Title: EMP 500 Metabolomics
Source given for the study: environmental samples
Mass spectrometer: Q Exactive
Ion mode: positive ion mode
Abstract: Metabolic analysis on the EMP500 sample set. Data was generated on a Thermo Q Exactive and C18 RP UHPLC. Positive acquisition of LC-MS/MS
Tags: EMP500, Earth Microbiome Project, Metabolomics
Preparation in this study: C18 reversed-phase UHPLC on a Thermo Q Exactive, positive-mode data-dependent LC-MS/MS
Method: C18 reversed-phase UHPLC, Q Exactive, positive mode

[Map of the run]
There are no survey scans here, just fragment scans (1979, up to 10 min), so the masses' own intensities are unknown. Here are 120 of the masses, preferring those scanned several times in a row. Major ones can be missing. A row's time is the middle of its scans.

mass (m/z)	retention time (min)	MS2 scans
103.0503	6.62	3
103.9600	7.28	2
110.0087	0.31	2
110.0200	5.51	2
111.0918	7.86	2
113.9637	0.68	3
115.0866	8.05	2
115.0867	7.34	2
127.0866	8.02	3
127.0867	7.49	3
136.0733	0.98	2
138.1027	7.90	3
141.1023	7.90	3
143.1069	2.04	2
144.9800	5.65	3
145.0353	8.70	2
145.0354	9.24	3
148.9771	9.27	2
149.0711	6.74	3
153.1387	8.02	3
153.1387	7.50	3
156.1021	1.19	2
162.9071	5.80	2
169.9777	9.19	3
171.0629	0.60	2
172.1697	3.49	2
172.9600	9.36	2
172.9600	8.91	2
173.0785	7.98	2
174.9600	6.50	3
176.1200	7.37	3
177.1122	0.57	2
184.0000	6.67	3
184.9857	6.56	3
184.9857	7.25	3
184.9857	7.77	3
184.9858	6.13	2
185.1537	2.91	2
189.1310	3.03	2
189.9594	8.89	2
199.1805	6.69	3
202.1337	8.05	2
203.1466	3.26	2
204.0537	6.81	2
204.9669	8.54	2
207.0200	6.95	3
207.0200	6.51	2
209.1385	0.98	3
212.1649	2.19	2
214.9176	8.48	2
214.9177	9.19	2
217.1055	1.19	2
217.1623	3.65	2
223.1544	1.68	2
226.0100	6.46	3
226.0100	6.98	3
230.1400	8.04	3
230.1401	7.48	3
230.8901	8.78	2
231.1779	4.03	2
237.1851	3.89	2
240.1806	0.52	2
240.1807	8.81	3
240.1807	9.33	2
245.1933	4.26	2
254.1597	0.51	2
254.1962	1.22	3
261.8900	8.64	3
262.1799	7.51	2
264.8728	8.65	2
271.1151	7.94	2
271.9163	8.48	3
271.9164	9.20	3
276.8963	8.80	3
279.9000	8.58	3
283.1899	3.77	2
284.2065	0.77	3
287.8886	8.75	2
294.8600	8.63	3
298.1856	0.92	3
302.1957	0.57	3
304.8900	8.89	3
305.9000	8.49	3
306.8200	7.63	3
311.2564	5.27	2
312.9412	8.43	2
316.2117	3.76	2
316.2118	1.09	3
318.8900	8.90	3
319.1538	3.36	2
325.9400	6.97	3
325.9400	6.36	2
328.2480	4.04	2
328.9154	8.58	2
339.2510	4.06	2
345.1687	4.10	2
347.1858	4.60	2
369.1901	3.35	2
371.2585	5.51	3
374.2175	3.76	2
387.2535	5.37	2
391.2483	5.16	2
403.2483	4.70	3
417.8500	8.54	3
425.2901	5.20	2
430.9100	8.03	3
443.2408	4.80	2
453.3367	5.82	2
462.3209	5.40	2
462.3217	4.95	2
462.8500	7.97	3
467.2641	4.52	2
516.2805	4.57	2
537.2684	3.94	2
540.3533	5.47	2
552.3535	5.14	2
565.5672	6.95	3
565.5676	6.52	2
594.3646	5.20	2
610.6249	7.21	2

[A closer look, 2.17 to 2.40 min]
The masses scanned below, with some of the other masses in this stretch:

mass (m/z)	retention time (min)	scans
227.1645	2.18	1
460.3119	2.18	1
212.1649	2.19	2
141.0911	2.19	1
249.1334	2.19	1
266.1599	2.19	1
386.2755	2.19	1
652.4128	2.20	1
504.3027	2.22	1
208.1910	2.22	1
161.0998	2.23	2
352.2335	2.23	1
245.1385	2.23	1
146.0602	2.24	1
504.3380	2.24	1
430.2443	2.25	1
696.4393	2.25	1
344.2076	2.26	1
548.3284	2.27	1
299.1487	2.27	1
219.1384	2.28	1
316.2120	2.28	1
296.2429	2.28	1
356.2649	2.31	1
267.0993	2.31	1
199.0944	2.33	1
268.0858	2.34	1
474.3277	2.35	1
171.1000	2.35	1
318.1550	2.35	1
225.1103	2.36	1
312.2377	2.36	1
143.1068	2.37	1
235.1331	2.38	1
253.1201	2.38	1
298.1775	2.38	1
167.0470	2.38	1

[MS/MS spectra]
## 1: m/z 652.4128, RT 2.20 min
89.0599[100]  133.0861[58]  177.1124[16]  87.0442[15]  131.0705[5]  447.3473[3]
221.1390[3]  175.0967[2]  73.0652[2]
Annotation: Formula C28H58O15, ion [M+NH4]+. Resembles HO-PEG14-OH (OCCOCCOCCOCCOCCOCCOCCOCCOCCOCCOCCOCCOCCOCCO) but not peak for peak; possibly an isomer.
Assigned peaks:
- 221.1390 C10H21O5+
- 177.1124 C8H17O4+
- 175.0967 C8H15O4+
- 133.0861 C6H13O3+
- 131.0705 C6H11O3+
- 89.0599 C4H9O2+
- 87.0442 C4H7O2+
- 73.0652 C4H9O+

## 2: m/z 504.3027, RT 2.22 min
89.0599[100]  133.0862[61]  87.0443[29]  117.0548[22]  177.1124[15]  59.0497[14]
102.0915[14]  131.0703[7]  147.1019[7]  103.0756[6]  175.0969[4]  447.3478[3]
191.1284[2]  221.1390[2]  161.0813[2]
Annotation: C21H46NO12+; most likely C21H42O12 as [M+NH4]+. No structure assigned.
Assigned peaks:
- 177.1124 C8H17O4+
- 175.0969 C8H15O4+
- 147.1019 C7H15O3+
- 133.0862 C6H13O3+
- 131.0703 C6H11O3+
- 117.0548 C5H9O3+
- 103.0756 C5H11O2+
- 89.0599 C4H9O2+
- 87.0443 C4H7O2+
- 59.0497 C3H7O+
Possible structures for C21H42O12 [M+NH4]+ (probability):
- O=C(O)CCOCCOCCOCCOCCOCCOCCOCCOCCOCCO, p=14%
- COC(=O)COCCOCCOCCOCCOCCOCCOCCOCCOCCO, p=7%
- not listed, p=79%

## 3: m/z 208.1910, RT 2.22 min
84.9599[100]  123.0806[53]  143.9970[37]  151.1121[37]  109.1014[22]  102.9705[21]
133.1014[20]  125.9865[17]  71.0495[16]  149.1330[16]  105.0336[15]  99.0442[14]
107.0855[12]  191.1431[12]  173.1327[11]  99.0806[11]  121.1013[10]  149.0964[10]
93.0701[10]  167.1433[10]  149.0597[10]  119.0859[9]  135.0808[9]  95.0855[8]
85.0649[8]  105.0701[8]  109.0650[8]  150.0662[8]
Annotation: Ion formula probably C10H26NO3+. This spectrum alone may not be enough to confirm it. Much of the strong signal is not assigned to this ion.

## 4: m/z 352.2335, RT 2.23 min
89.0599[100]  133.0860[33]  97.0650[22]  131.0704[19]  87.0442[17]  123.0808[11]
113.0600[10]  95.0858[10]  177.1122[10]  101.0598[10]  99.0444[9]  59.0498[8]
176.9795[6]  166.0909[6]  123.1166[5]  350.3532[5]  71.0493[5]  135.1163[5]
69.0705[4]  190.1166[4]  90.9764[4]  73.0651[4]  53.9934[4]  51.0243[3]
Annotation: C16H34NO7+; most likely C16H30O7 as [M+NH4]+. No structure assigned.
Assigned peaks:
- 177.1122 C8H17O4+
- 135.1163 C10H15+
- 133.0860 C6H13O3+
- 131.0704 C6H11O3+
- 123.1166 C9H15+
- 123.0808 C8H11O+
- 113.0600 C6H9O2+
- 101.0598 C5H9O2+
- 99.0444 C5H7O2+
- 97.0650 C6H9O+
- 95.0858 C7H11+
- 89.0599 C4H9O2+
- 87.0442 C4H7O2+
- 71.0493 C4H7O+
- 69.0705 C5H9+
- 59.0498 C3H7O+

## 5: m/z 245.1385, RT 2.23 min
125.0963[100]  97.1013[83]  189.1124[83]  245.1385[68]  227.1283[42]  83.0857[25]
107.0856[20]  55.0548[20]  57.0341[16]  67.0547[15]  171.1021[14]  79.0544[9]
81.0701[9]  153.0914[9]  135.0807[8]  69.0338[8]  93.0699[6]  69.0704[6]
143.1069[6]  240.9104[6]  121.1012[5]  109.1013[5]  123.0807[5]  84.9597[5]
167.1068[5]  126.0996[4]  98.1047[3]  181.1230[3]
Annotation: Composition C12H21O5+; not identified further.
Assigned peaks:
- 245.1385 C12H21O5+ (precursor)
- 227.1283 C12H19O4+ loss of H2O
- 189.1124 C9H17O4+ loss of C3H4O
- 171.1021 C9H15O3+ loss of C3H6O2
- 167.1068 C10H15O2+ loss of C2H6O3
- 153.0914 C9H13O2+ loss of C3H8O3
- 143.1069 C8H15O2+
- 135.0807 C9H11O+
- 125.0963 C8H13O+
- 123.0807 C8H11O+
- 121.1012 C9H13+
- 109.1013 C8H13+
- 107.0856 C8H11+
- 97.1013 C7H13+
- 93.0699 C7H9+
- 83.0857 C6H11+
- 81.0701 C6H9+
- 79.0544 C6H7+
- 69.0704 C5H9+
- 69.0338 C4H5O+
- 67.0547 C5H7+
- 57.0341 C3H5O+
- 55.0548 C4H7+

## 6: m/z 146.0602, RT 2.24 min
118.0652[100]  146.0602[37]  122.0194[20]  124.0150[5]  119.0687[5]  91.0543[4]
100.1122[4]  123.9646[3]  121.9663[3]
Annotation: Composition C9H8NO+; not identified further.
Assigned peaks:
- 146.0602 C9H8NO+ (precursor)
- 118.0652 C8H8N+ loss of CO
- 91.0543 C7H7+ loss of C2HNO

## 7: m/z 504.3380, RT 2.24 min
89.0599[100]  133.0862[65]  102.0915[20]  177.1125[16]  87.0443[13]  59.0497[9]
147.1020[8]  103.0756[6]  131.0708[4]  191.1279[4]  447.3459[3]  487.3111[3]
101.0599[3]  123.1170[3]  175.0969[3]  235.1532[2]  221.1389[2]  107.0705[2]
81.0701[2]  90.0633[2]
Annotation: Tentatively CCOCCOCCOCCOCCOCCOCCOCCOCCOCCOCCO (C22H46O11, [M+NH4]+). Likely class: Organooxygen compounds.
Assigned peaks:
- 191.1279 C9H19O4+
- 177.1125 C8H17O4+
- 147.1020 C7H15O3+
- 133.0862 C6H13O3+
- 131.0708 C6H11O3+
- 103.0756 C5H11O2+
- 89.0599 C4H9O2+
- 87.0443 C4H7O2+
- 59.0497 C3H7O+
Possible structures for C22H46O11 [M+NH4]+ (probability):
- CCOCCOCCOCCOCCOCCOCCOCCOCCOCCOCCO, p=61%
- OCCOCCOCCOCCOCCCCOCCOCCOCCOCCOCCO, p=3%
- not listed, p=36%

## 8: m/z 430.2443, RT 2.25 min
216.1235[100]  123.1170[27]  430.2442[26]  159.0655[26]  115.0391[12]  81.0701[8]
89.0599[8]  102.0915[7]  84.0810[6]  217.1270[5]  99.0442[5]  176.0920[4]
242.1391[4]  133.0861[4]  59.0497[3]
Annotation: Likely COC(=O)CCC(=O)OCCN1C(C)(C)CC(OC(=O)CCC(=O)OC)CC1(C)C (C21H35NO8, [M+H]+). Likely class: Carboxylic acids and derivatives.
Assigned peaks:
- 430.2442 C21H36NO8+ (precursor)
- 242.1391 C12H20NO4+
- 216.1235 C10H18NO4+
- 176.0920 C7H14NO4+
- 159.0655 C7H11O4+ from *CCOC(=O)CCC(=O)OC
- 123.1170 C9H15+
- 115.0391 C5H7O3+ from *C(=O)CCC(=O)OC
- 102.0915 C5H12NO+
- 99.0442 C5H7O2+
- 89.0599 C4H9O2+ from *CCC(=O)OC
- 84.0810 C5H10N+ tetrahydropyridinium (piperidine type)
- 81.0701 C6H9+
Possible structures for C21H35NO8 [M+H]+ (probability):
- COC(=O)CCC(=O)OCCN1C(C)(C)CC(OC(=O)CCC(=O)OC)CC1(C)C, p=78%
- not listed, p=22%

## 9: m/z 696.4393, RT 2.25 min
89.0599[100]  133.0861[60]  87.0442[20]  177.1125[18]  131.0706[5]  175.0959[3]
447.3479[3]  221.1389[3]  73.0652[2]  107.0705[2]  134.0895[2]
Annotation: Likely HO-PEG15-OH, OCCOCCOCCOCCOCCOCCOCCOCCOCCOCCOCCOCCOCCOCCOCCO (C30H62O16, [M+NH4]+). Likely class: Organooxygen compounds.
Assigned peaks:
- 177.1125 C8H17O4+ from *CCOCCOCCOCCO
- 133.0861 C6H13O3+ from *CCOCCOCCO
- 131.0706 C6H11O3+
- 89.0599 C4H9O2+ from *CCOCCO
- 87.0442 C4H7O2+
Possible structures for C30H62O16 [M+NH4]+ (probability):
- HO-PEG15-OH, OCCOCCOCCOCCOCCOCCOCCOCCOCCOCCOCCOCCOCCOCCOCCO, p=89%
- not listed, p=11%

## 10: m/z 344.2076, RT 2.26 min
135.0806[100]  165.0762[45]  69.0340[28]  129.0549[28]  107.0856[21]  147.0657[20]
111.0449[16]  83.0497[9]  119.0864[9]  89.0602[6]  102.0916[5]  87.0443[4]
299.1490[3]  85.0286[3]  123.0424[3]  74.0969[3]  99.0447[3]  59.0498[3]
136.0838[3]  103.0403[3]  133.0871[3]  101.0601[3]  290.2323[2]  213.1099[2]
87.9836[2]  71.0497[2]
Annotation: Ion formula probably C17H30NO6+.
Assigned peaks:
- 165.0762 C6H13O5+
- 147.0657 C6H11O4+
- 135.0806 C9H11O+
- 129.0549 C6H9O3+
- 119.0864 C9H11+
- 111.0449 C6H7O2+
- 107.0856 C8H11+
- 89.0602 C4H9O2+
- 83.0497 C5H7O+
- 69.0340 C4H5O+

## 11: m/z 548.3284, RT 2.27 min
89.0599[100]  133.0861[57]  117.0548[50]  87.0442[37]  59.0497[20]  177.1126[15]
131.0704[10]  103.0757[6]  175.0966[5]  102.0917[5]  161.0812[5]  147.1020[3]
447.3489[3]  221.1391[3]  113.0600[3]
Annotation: C23H50NO13+; most likely C23H46O13 as [M+NH4]+. No structure assigned.
Assigned peaks:
- 177.1126 C8H17O4+
- 175.0966 C8H15O4+
- 161.0812 C7H13O4+
- 133.0861 C6H13O3+
- 131.0704 C6H11O3+
- 117.0548 C5H9O3+
- 103.0757 C5H11O2+
- 89.0599 C4H9O2+
- 87.0442 C4H7O2+
- 59.0497 C3H7O+
Possible structures for C23H46O13 [M+NH4]+ (probability):
- O=C(O)CCOCCOCCOCCOCCOCCOCCOCCOCCOCCOCCO, p=24%
- COC(=O)COCCOCCOCCOCCOCCOCCOCCOCCOCCOCCO, p=19%
- not listed, p=57%

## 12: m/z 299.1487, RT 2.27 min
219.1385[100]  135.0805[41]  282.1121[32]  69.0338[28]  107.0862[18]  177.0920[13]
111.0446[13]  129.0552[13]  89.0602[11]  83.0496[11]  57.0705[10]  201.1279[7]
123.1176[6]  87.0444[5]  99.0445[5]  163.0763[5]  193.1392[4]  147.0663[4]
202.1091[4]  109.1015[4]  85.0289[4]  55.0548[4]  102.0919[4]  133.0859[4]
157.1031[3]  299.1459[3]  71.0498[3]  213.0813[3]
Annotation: C15H23O6+; most likely C15H22O6 as [M+H]+. No structure assigned.
Assigned peaks:
- 299.1459 C15H23O6+ (precursor)
- 219.1385 C14H19O2+ loss of CH4O4
- 201.1279 C14H17O+
- 177.0920 C11H13O2+
- 163.0763 C10H11O2+
- 147.0663 C6H11O4+
- 135.0805 C9H11O+
- 129.0552 C6H9O3+
- 123.1176 C9H15+
- 111.0446 C6H7O2+
- 107.0862 C8H11+
- 99.0445 C5H7O2+
- 89.0602 C4H9O2+
- 87.0444 C4H7O2+
- 83.0496 C5H7O+
- 69.0338 C4H5O+
- 57.0705 C4H9+

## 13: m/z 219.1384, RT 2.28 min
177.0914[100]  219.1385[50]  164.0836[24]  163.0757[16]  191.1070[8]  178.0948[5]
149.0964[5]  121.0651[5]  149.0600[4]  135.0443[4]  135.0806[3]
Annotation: Composition C14H19O2+; not identified further.
Assigned peaks:
- 219.1385 C14H19O2+ (precursor)
- 191.1070 C12H15O2+ loss of C2H4
- 177.0914 C11H13O2+ loss of C3H6
- 164.0836 C10H12O2+•
- 163.0757 C10H11O2+ loss of C4H8
- 149.0964 C10H13O+ loss of C4H6O
- 121.0651 C8H9O+ loss of C6H10O

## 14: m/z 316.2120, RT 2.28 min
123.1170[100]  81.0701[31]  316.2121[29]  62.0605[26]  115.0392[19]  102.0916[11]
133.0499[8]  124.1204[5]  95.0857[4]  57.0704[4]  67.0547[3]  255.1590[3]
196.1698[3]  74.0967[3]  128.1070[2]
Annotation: C16H30NO5+; most likely C16H29NO5 as [M+H]+. No structure assigned.
Assigned peaks:
- 316.2121 C16H30NO5+ (precursor)
- 133.0499 C5H9O4+
- 123.1170 C9H15+
- 115.0392 C5H7O3+
- 102.0916 C5H12NO+
- 81.0701 C6H9+
- 62.0605 C2H8NO+
Possible structures for C16H29NO5 [M+H]+ (probability):
- COC(=O)CCC(=O)OC1CC(C)(C)N(CCO)C(C)(C)C1 (in silico), p=16%
- COC(=O)CCC(=O)OCCN1C(C)(C)CC(O)CC1(C)C, p=6%
- not listed, p=78%

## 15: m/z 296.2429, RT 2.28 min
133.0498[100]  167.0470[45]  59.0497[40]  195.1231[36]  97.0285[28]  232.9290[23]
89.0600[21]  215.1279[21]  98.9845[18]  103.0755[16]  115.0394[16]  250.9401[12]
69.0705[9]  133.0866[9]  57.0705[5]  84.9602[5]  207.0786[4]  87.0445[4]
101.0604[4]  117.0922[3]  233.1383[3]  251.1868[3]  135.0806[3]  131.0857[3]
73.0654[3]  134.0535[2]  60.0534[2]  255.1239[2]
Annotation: Ion formula probably C14H34NO5+. This scan alone may not settle the call.
Assigned peaks:
- 195.1231 C8H19O5+
- 133.0866 C6H13O3+
- 133.0498 C5H9O4+
- 115.0394 C5H7O3+
- 103.0755 C5H11O2+
- 97.0285 C5H5O2+
- 89.0600 C4H9O2+
- 69.0705 C5H9+
- 59.0497 C3H7O+
- 57.0705 C4H9+
Possible structures for C14H30O5 [M+NH4]+ (probability):
- CCOCC(C)OCC(C)OCC(C)OCC(C)O, p=15%
- 2-[2-[2-(2-ethoxypropoxy)propoxy]propoxy]propan-1-ol, CCOC(C)COC(C)COC(C)COC(C)CO, p=4%
- not listed, p=81%

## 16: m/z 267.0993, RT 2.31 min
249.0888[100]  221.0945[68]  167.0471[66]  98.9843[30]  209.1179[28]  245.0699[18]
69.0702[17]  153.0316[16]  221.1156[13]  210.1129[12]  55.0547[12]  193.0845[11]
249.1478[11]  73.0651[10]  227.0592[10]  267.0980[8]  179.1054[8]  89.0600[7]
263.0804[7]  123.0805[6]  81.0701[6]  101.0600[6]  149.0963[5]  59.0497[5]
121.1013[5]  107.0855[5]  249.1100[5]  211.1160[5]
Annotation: Mass differences fit H2O to 249.0888, CH2O2 to 221.0945. Tentative formulas, best first: C10H20O6P+ 0.62; C15H16NaO3+ 0.15; C12H20KO4+ 0.08. If right, neutral C10H19O6P, [M+H]+. Assuming C10H20O6P+: fragment formulas: 249.0888 C10H18O5P+, 221.0945 C9H18O4P+, 167.0471 C5H12O4P+, 153.0316 C4H10O4P+, 123.0805 C8H11O+, 121.1013 C9H13+, 107.0855 C8H11+, 101.0600 C5H9O2+, 98.9843 H4O4P+, 89.0600 C4H9O2+, 81.0701 C6H9+, 73.0651 C4H9O+, 69.0702 C5H9+, 59.0497 C3H7O+, 55.0547 C4H7+.

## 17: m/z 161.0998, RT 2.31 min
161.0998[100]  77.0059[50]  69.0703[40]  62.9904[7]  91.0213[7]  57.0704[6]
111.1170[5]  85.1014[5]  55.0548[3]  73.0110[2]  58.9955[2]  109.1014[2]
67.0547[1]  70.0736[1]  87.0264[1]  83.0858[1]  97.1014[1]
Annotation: C8H17OS+; most likely C8H16OS as [M+H]+. No structure assigned.
Assigned peaks:
- 161.0998 C8H17OS+ (precursor)
- 111.1170 C8H15+ loss of H2OS
- 91.0213 C3H7OS+ loss of C5H10
- 85.1014 C6H13+ loss of C2H4OS
- 77.0059 C2H5OS+ loss of C6H12
- 69.0703 C5H9+ loss of C3H8OS
- 62.9904 CH3OS+ loss of C7H14
- 57.0704 C4H9+
- 55.0548 C4H7+
Possible structures for C8H16OS [M+H]+ (probability):
- 1-sulfinyloctane, CCCCCCCC=S=O, p=22%
- 3-butyl-1-oxido-2,3,4,5-tetrahydrothiophen-1-ium, CCCCC1CC[S+]([O-])C1, p=4%
- 2,4,6-trimethylthiane 1-oxide, CC1CC(C)S(=O)C(C)C1, p=4%
- not listed, p=70%

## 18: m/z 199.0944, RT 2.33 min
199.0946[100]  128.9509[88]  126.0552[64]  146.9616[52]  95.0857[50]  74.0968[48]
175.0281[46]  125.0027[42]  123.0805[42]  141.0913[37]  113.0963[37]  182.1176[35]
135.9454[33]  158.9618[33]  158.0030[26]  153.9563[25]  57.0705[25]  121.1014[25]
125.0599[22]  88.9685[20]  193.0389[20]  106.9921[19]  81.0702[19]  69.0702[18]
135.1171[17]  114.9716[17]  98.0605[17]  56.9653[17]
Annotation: Composition C8H16NaO4+; not identified further. This ion alone may not settle the call. Much of the strong signal is not assigned to this ion.

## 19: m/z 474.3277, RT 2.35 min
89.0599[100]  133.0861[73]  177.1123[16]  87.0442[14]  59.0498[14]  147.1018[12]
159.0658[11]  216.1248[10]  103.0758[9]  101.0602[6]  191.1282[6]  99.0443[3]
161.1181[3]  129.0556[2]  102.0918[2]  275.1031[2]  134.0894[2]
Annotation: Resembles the [M+NH4]+ spectrum of undecaethylene glycol (OCCOCCOCCOCCOCCOCCOCCOCCOCCOCCOCCO, m/z 520.3328); the precursor differs by -CH2O2. So [M+NH4]+ of C21H44O10. The link is tentative.
Assigned peaks:
- 177.1123 C8H17O4+
- 133.0861 C6H13O3+
- 89.0599 C4H9O2+
- 87.0442 C4H7O2+

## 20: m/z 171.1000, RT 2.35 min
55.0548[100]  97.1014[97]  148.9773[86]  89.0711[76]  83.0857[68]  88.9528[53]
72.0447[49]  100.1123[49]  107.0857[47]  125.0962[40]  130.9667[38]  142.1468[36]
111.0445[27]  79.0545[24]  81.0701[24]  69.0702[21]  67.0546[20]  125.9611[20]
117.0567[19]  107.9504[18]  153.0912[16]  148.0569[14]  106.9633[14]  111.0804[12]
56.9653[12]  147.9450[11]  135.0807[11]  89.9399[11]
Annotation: Composition C9H15O3+; not identified further.
Assigned peaks:
- 153.0912 C9H13O2+ loss of H2O
- 135.0807 C9H11O+ loss of 2 H2O
- 125.0962 C8H13O+ loss of CH2O2
- 111.0804 C7H11O+ loss of C2H4O2
- 111.0445 C6H7O2+ loss of C3H8O
- 107.0857 C8H11+ loss of CH2O2 + H2O
- 97.1014 C7H13+ loss of C2H2O3
- 83.0857 C6H11+ loss of C3H4O3
- 81.0701 C6H9+ loss of C3H6O3
- 79.0545 C6H7+ loss of C3H8O3
- 69.0702 C5H9+
- 67.0546 C5H7+
- 55.0548 C4H7+

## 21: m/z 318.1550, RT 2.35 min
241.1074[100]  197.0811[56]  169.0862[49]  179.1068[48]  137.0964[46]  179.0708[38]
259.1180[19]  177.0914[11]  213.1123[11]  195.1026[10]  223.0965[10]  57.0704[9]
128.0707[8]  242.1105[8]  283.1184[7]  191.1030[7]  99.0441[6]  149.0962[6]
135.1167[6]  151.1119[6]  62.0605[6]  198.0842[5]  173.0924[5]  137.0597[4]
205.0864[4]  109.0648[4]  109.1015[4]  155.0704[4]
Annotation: C14H24NO7+; most likely C14H20O7 as [M+NH4]+. No structure assigned.
Assigned peaks:
- 283.1184 C14H19O6+ loss of H2O + NH3
- 259.1180 C12H19O6+ loss of C2H5NO
- 241.1074 C12H17O5+ loss of C2H7NO2
- 223.0965 C12H15O4+
- 213.1123 C11H17O4+
- 205.0864 C12H13O3+
- 197.0811 C10H13O4+
- 195.1026 C11H15O3+
- 179.1068 C11H15O2+
- 177.0914 C11H13O2+
- 169.0862 C9H13O3+
- 151.1119 C10H15O+
- 149.0962 C10H13O+
- 137.0964 C9H13O+
- 137.0597 C8H9O2+
- 135.1167 C10H15+
- 99.0441 C5H7O2+
- 57.0704 C4H9+

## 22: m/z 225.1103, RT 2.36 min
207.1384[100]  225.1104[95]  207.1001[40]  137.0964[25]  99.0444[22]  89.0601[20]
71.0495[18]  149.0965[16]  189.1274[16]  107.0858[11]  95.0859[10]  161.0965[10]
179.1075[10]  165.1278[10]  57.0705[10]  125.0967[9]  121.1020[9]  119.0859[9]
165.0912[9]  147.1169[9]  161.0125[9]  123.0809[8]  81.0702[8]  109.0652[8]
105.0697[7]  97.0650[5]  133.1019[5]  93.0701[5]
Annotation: Ion formula probably C10H18NaO4+.
Assigned peaks:
- 225.1104 C10H18NaO4+ (precursor)
- 207.1001 C10H16NaO3+ loss of H2O
- 165.0912 C10H13O2+
- 149.0965 C10H13O+
- 137.0964 C9H13O+
- 133.1019 C10H13+
- 125.0967 C8H13O+
- 123.0809 C8H11O+
- 121.1020 C9H13+
- 119.0859 C9H11+
- 109.0652 C7H9O+
- 107.0858 C8H11+
- 105.0697 C8H9+
- 99.0444 C5H7O2+
- 97.0650 C6H9O+
- 95.0859 C7H11+
- 93.0701 C7H9+
- 89.0601 C4H9O2+
- 81.0702 C6H9+
- 71.0495 C4H7O+
- 57.0705 C4H9+

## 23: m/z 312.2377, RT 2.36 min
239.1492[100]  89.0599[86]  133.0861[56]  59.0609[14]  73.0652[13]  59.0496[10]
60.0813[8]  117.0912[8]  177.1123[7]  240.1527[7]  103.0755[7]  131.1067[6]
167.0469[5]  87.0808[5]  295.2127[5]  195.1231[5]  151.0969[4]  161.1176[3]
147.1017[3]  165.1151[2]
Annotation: C14H34NO6+; most likely C14H30O6 as [M+NH4]+. No structure assigned.
Assigned peaks:
- 295.2127 C14H31O6+ loss of NH3
- 239.1492 C10H23O6+ loss of C4H11N
- 195.1231 C8H19O5+
- 151.0969 C6H15O4+
- 133.0861 C6H13O3+
- 131.1067 C7H15O2+
- 117.0912 C6H13O2+
- 103.0755 C5H11O2+
- 89.0599 C4H9O2+
- 87.0808 C5H11O+
- 73.0652 C4H9O+
- 59.0496 C3H7O+

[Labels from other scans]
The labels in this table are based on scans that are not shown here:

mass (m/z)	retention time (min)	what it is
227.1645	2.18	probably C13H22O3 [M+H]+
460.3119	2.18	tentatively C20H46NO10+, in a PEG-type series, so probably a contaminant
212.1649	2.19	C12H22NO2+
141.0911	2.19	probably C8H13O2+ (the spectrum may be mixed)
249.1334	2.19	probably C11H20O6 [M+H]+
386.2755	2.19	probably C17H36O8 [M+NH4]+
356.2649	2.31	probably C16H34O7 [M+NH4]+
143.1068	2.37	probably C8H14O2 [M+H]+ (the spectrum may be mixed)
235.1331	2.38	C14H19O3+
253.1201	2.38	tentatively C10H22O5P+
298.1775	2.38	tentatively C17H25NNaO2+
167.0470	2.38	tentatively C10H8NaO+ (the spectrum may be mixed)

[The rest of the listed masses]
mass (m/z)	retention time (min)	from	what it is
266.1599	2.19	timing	probably [M+NH4]+ of the molecule that gives 249.1334 (C11H20O6)
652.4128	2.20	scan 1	tentatively HO-PEG14-OH or an isomer, C28H58O15 [M+NH4]+, usually a lab contaminant
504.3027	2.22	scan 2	probably C21H42O12 [M+NH4]+
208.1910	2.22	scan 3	tentatively C10H26NO3+ (the spectrum may be mixed)
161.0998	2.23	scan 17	probably C8H16OS [M+H]+
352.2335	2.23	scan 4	probably C16H30O7 [M+NH4]+
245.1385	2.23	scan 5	C12H21O5+
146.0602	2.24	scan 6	C9H8NO+
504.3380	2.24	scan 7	tentatively CCOCCOCCOCCOCCOCCOCCOCCOCCOCCOCCO, C22H46O11 [M+NH4]+, usually a lab contaminant
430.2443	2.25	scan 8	likely COC(=O)CCC(=O)OCCN1C(C)(C)CC(OC(=O)CCC(=O)OC)CC1(C)C, C21H35NO8 [M+H]+, usually a lab contaminant
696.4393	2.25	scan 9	likely HO-PEG15-OH, C30H62O16 [M+NH4]+, usually a lab contaminant
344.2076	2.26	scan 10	tentatively C17H30NO6+
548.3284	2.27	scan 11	probably C23H46O13 [M+NH4]+
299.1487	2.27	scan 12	probably C15H22O6 [M+H]+
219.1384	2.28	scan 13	C14H19O2+
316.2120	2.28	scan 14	probably C16H29NO5 [M+H]+
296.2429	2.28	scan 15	tentatively C14H34NO5+
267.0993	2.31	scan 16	no label
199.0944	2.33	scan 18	probably C8H16NaO4+ (the spectrum may be mixed)
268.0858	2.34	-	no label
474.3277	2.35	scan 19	probably C21H44O10 [M+NH4]+
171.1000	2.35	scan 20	C9H15O3+
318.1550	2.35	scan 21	probably C14H20O7 [M+NH4]+
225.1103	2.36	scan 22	tentatively C10H18NaO4+
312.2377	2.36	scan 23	probably C14H30O6 [M+NH4]+

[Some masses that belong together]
- At 2.19 min, 2 masses probably come from one molecule, C11H20O6: 249.1334 [M+H]+ and 266.1599 [M+NH4]+.